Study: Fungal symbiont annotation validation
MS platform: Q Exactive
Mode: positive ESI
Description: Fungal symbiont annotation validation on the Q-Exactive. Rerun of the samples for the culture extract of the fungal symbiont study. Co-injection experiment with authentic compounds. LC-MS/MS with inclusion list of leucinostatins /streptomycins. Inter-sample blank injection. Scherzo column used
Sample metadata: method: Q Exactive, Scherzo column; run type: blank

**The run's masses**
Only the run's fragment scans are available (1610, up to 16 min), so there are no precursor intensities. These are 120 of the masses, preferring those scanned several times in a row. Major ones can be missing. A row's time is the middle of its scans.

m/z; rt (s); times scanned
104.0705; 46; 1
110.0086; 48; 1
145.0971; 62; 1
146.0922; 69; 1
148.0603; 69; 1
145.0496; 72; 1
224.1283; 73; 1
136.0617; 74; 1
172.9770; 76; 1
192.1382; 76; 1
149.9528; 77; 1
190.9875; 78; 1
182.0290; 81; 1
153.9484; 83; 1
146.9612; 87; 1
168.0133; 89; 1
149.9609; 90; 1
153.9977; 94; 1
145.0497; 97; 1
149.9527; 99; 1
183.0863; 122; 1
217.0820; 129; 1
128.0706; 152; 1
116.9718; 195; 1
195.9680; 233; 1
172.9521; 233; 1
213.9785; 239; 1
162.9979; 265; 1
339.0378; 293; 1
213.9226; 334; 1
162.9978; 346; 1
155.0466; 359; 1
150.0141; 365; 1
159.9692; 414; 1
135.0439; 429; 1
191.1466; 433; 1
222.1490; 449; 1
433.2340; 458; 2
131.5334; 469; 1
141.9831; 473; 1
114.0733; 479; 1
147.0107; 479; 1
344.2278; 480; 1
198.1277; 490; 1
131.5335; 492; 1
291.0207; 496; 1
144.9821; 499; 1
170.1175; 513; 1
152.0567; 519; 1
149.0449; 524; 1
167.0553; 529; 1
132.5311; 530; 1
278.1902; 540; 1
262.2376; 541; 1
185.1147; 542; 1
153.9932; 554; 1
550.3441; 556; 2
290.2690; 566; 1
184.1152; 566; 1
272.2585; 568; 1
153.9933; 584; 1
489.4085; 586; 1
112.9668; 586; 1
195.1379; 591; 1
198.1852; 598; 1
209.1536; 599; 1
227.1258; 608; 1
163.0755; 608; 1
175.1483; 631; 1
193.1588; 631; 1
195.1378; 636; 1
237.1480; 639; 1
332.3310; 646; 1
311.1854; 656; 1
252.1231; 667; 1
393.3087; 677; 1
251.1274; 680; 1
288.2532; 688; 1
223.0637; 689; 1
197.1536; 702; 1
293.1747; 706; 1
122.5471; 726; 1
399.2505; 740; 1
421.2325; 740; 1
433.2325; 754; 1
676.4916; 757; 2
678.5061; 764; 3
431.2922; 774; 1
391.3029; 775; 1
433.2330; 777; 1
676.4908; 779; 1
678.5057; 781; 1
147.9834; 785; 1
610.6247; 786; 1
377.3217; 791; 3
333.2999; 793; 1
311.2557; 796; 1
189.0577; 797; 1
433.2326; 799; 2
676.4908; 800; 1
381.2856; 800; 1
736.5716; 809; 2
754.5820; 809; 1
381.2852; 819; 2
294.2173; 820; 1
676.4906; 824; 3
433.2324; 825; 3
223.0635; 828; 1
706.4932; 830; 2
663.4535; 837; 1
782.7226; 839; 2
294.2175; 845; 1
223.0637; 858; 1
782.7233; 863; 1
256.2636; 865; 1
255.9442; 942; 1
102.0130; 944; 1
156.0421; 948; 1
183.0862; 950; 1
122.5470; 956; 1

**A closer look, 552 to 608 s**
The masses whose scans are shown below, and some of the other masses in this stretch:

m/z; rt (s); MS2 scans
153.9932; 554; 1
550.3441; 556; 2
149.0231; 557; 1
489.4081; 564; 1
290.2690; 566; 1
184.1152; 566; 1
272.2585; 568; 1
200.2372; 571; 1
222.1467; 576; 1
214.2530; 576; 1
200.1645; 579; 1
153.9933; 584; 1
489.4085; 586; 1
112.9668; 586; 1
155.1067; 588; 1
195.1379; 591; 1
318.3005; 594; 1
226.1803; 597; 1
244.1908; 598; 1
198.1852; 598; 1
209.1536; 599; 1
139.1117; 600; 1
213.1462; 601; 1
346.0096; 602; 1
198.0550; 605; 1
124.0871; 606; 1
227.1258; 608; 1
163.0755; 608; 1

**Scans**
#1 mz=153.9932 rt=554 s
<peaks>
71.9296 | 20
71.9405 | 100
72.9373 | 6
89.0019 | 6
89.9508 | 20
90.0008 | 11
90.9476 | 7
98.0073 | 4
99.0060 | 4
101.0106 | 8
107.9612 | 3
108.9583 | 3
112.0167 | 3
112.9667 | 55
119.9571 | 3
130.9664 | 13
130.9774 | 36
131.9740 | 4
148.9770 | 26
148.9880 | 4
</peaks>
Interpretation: Likely inorganic or metal-containing ion.

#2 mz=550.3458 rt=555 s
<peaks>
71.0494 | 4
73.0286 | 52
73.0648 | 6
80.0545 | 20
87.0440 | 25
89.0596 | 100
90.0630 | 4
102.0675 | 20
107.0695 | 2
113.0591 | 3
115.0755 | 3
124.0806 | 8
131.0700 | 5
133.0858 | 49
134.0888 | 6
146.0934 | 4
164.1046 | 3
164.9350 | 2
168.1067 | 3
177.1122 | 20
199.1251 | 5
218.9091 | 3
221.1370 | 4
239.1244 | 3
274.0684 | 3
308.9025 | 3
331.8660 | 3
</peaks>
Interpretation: No confident formula. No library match.

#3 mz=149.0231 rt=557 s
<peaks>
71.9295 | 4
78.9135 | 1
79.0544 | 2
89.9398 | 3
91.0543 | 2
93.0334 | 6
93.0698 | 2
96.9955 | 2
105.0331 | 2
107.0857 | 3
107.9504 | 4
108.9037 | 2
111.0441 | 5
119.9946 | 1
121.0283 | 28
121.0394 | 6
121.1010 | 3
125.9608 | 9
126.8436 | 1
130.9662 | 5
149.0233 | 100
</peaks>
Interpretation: Ion formula C8H5O3+; adduct and structure open.

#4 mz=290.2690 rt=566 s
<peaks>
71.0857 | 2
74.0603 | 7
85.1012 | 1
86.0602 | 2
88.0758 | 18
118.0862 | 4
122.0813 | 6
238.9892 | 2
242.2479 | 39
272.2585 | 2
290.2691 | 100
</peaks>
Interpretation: Best ion formula, uncertain: C16H36NO3+.
Structure candidates for C16H36NO3 [M]+, most likely first:
- dodecyl-hydroxy-bis(2-hydroxyethyl)azanium, CCCCCCCCCCCC[N+](O)(CCO)CCO: 0.43
- none of these: 0.57
Peak assignments:
- m/z 71.0857 C5H11+
- m/z 74.0603 C3H8NO+
- m/z 86.0602 C4H8NO+
- m/z 88.0758 C4H10NO+
- m/z 118.0862 C5H12NO2+
- m/z 122.0813 C4H12NO3+
- m/z 242.2479 C15H32NO+
- m/z 272.2585 C16H34NO2+
- m/z 290.2691 C16H36NO3+ (precursor)

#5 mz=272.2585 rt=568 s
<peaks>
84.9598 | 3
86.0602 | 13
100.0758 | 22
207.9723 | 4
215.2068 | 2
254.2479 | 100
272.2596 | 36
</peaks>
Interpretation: Likely formula C16H33NO2 ([M+H]+, ion C16H34NO2+).
Structure candidates for C16H33NO2 [M+H]+, most likely first:
- CCCCCCCCCCCCN1CCOC(O)C1 (in silico): 0.11
- none of these: 0.89
Peak assignments:
- m/z 86.0602 C4H8NO+
- m/z 100.0758 C5H10NO+
- m/z 254.2479 C16H32NO+
- m/z 272.2596 C16H34NO2+ (precursor)

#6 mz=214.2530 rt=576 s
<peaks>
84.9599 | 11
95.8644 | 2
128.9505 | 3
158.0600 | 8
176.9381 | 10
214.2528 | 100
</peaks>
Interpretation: Ion formula C14H32N+; adduct and structure open.

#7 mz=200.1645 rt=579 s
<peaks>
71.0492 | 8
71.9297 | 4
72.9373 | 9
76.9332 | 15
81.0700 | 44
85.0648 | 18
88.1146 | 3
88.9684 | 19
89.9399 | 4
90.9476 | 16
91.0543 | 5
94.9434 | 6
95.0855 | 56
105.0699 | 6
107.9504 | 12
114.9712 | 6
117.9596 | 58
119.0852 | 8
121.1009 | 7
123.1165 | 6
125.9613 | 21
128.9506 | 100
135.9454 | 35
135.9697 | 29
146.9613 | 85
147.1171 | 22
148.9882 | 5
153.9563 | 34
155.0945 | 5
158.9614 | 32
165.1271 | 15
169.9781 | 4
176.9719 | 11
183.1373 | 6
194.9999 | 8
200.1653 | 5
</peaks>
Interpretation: Best ion formula, uncertain: C11H22NO2+. This spectrum alone may not be enough to confirm it. Much of the strong signal is not assigned to this ion.

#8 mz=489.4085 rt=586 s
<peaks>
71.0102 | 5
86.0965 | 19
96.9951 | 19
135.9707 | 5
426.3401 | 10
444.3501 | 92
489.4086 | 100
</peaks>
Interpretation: Losses from the precursor: C2H7N to 444.3501. Formula candidates: C27H57N2O3S+ 0.34. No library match.

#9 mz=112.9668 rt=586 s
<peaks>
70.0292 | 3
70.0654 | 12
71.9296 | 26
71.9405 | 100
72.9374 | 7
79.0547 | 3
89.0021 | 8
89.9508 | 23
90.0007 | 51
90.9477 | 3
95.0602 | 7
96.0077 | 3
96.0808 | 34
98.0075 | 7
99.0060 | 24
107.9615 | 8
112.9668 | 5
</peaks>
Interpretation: No confident formula. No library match.

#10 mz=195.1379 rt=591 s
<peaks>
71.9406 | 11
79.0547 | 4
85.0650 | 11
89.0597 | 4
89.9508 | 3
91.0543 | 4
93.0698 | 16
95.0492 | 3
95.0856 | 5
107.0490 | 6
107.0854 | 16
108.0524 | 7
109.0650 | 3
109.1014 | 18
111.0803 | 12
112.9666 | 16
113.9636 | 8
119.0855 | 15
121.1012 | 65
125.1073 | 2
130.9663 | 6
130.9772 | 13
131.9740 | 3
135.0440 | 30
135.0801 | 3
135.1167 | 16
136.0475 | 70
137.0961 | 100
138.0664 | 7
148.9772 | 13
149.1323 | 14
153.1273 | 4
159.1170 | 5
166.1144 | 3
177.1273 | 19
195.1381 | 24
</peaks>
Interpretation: Ion formula C12H19O2+; adduct and structure open.
Structure candidates for C12H18O2 [M+H]+, most likely first:
- 3,4,4-trimethyl-5-(2-oxopropyl)cyclohex-2-en-1-one, CC(=O)CC1CC(=O)C=C(C)C1(C)C: 0.11
- 7,7-dimethyl-1-(2-oxopropyl)bicyclo[2.2.1]heptan-2-one, CC(=O)CC12CCC(CC1=O)C2(C)C: 0.07
- none of these: 0.82
Peak assignments:
- m/z 79.0547 C6H7+
- m/z 85.0650 C5H9O+
- m/z 91.0543 C7H7+
- m/z 93.0698 C7H9+
- m/z 95.0856 C7H11+
- m/z 107.0490 C7H7O+
- m/z 107.0854 C8H11+
- m/z 109.1014 C8H13+
- m/z 111.0803 C7H11O+
- m/z 119.0855 C9H11+
- m/z 121.1012 C9H13+
- m/z 135.1167 C10H15+
- m/z 137.0961 C9H13O+
- m/z 149.1323 C11H17+
- m/z 159.1170 C12H15+
- m/z 177.1273 C12H17O+
- m/z 195.1381 C12H19O2+ (precursor)

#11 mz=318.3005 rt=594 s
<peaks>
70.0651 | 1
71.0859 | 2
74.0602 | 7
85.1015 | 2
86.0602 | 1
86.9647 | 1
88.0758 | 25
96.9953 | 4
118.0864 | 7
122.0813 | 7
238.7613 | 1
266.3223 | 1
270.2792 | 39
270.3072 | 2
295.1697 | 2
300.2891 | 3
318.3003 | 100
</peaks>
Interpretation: Ion formula C18H40NO3+; adduct and structure open.
Peak assignments:
- m/z 71.0859 C5H11+
- m/z 74.0602 C3H8NO+
- m/z 85.1015 C6H13+
- m/z 88.0758 C4H10NO+
- m/z 118.0864 C5H12NO2+
- m/z 122.0813 C4H12NO3+
- m/z 270.2792 C17H36NO+
- m/z 300.2891 C18H38NO2+
- m/z 318.3003 C18H40NO3+ (precursor)

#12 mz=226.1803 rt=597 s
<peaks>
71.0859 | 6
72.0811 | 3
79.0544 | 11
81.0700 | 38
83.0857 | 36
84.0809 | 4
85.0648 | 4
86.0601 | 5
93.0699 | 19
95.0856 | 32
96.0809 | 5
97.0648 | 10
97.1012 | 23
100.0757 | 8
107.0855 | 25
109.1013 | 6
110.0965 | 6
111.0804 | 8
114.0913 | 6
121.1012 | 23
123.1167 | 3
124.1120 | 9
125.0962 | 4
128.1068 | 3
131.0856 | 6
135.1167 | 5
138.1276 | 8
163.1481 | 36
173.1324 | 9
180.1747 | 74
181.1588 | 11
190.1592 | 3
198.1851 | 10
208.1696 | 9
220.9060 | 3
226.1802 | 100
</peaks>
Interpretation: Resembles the [M+H-H2O]+ spectrum of Brassylic acid (O=C(O)CCCCCCCCCCCC(=O)O, m/z 227.1642); the precursor differs by +HN -O. 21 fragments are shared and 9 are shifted. Ion formula C13H24NO2+. Likely change: O replaced by NH (such as acid to amide). The link is tentative.
Peak assignments:
- m/z 79.0544 C6H7+
- m/z 81.0700 C6H9+
- m/z 83.0857 C6H11+
- m/z 84.0809 C5H10N+
- m/z 85.0648 C5H9O+
- m/z 93.0699 C7H9+
- m/z 95.0856 C7H11+
- m/z 96.0809 C6H10N+
- m/z 97.0648 C6H9O+
- m/z 97.1012 C7H13+
- m/z 100.0757 C5H10NO+
- m/z 107.0855 C8H11+
- m/z 109.1013 C8H13+
- m/z 110.0965 C7H12N+
- m/z 111.0804 C7H11O+
- m/z 114.0913 C6H12NO+
- m/z 121.1012 C9H13+
- m/z 123.1167 C9H15+
- m/z 124.1120 C8H14N+
- m/z 125.0962 C8H13O+
- m/z 128.1068 C7H14NO+
- m/z 131.0856 C10H11+
- m/z 135.1167 C10H15+
- m/z 138.1276 C9H16N+
- m/z 163.1481 C12H19+
- m/z 173.1324 C13H17+
- m/z 180.1747 C12H22N+
- m/z 181.1588 C12H21O+
- m/z 190.1592 C13H20N+
- m/z 208.1696 C13H22NO+
- m/z 226.1802 C13H24NO2+ (precursor)

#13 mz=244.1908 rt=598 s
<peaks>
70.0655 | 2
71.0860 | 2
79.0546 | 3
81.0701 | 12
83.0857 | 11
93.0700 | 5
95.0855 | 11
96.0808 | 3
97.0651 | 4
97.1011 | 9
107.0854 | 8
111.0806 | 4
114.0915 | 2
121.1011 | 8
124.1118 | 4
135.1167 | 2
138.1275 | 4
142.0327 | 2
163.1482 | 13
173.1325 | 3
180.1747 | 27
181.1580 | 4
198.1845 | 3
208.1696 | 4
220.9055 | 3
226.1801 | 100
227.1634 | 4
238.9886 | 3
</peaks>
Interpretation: Likely formula C13H25NO3 ([M+H]+, ion C13H26NO3+).
Structure candidates for C13H25NO3 [M+H]+, most likely first:
- 13-amino-13-oxotridecanoic acid, NC(=O)CCCCCCCCCCCC(=O)O (in silico): 0.21
- none of these: 0.79
Peak assignments:
- m/z 81.0701 C6H9+
- m/z 83.0857 C6H11+
- m/z 93.0700 C7H9+
- m/z 95.0855 C7H11+
- m/z 97.1011 C7H13+
- m/z 107.0854 C8H11+
- m/z 121.1011 C9H13+
- m/z 124.1118 C8H14N+
- m/z 163.1482 C12H19+
- m/z 180.1747 C12H22N+
- m/z 181.1580 C12H21O+
- m/z 208.1696 C13H22NO+
- m/z 226.1801 C13H24NO2+

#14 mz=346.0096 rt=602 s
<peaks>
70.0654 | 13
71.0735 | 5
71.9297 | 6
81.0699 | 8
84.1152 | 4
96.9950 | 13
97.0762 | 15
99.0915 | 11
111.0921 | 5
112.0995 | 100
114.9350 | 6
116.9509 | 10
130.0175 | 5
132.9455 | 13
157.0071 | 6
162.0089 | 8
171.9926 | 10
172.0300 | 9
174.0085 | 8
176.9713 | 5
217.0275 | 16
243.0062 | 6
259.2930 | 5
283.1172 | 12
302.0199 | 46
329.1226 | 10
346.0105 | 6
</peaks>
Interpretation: Losses from the precursor: CO2 to 302.0199. No confident formula. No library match.

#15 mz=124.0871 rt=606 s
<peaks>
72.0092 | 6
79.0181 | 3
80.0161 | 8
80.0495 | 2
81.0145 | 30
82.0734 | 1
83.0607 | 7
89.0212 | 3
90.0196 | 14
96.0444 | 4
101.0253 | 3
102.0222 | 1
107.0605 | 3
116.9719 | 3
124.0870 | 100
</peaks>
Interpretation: Likely formula C6H9N3 ([M+H]+, ion C6H10N3+).

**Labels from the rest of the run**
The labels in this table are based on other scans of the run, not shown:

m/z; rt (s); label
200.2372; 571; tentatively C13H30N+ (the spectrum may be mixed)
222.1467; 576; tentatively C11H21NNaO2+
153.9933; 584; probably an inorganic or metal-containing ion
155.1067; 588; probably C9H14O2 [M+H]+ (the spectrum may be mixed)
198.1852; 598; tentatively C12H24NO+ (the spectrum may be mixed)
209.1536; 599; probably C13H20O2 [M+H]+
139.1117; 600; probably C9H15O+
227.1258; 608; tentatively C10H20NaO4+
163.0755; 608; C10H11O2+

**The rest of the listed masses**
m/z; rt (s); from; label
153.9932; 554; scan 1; probably an inorganic or metal-containing ion
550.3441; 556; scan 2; unlabelled
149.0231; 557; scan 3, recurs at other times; probably C8H5O3+ (perhaps background, or a peak's tail)
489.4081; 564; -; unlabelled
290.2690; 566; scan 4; tentatively C16H36NO3+
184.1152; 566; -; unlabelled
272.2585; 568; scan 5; probably C16H33NO2 [M+H]+
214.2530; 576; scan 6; probably C14H32N+
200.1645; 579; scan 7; tentatively C11H22NO2+ (the spectrum may be mixed)
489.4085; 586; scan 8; unlabelled
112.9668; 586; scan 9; unlabelled
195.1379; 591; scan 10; C12H19O2+
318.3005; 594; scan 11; C18H40NO3+
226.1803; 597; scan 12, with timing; probably [M+H-H2O]+ of the molecule that gives 244.1908 (C13H25NO3)
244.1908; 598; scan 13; probably C13H25NO3 [M+H]+
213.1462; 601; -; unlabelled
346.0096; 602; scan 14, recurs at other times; unlabelled (perhaps background, or a peak's tail)
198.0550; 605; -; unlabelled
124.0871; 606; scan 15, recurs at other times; probably C6H9N3 [M+H]+ (perhaps background, or a peak's tail)

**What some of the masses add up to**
- At 598 s, 2 masses probably come from one molecule, C13H25NO3: 244.1908 [M+H]+ and 226.1803 [M+H-H2O]+.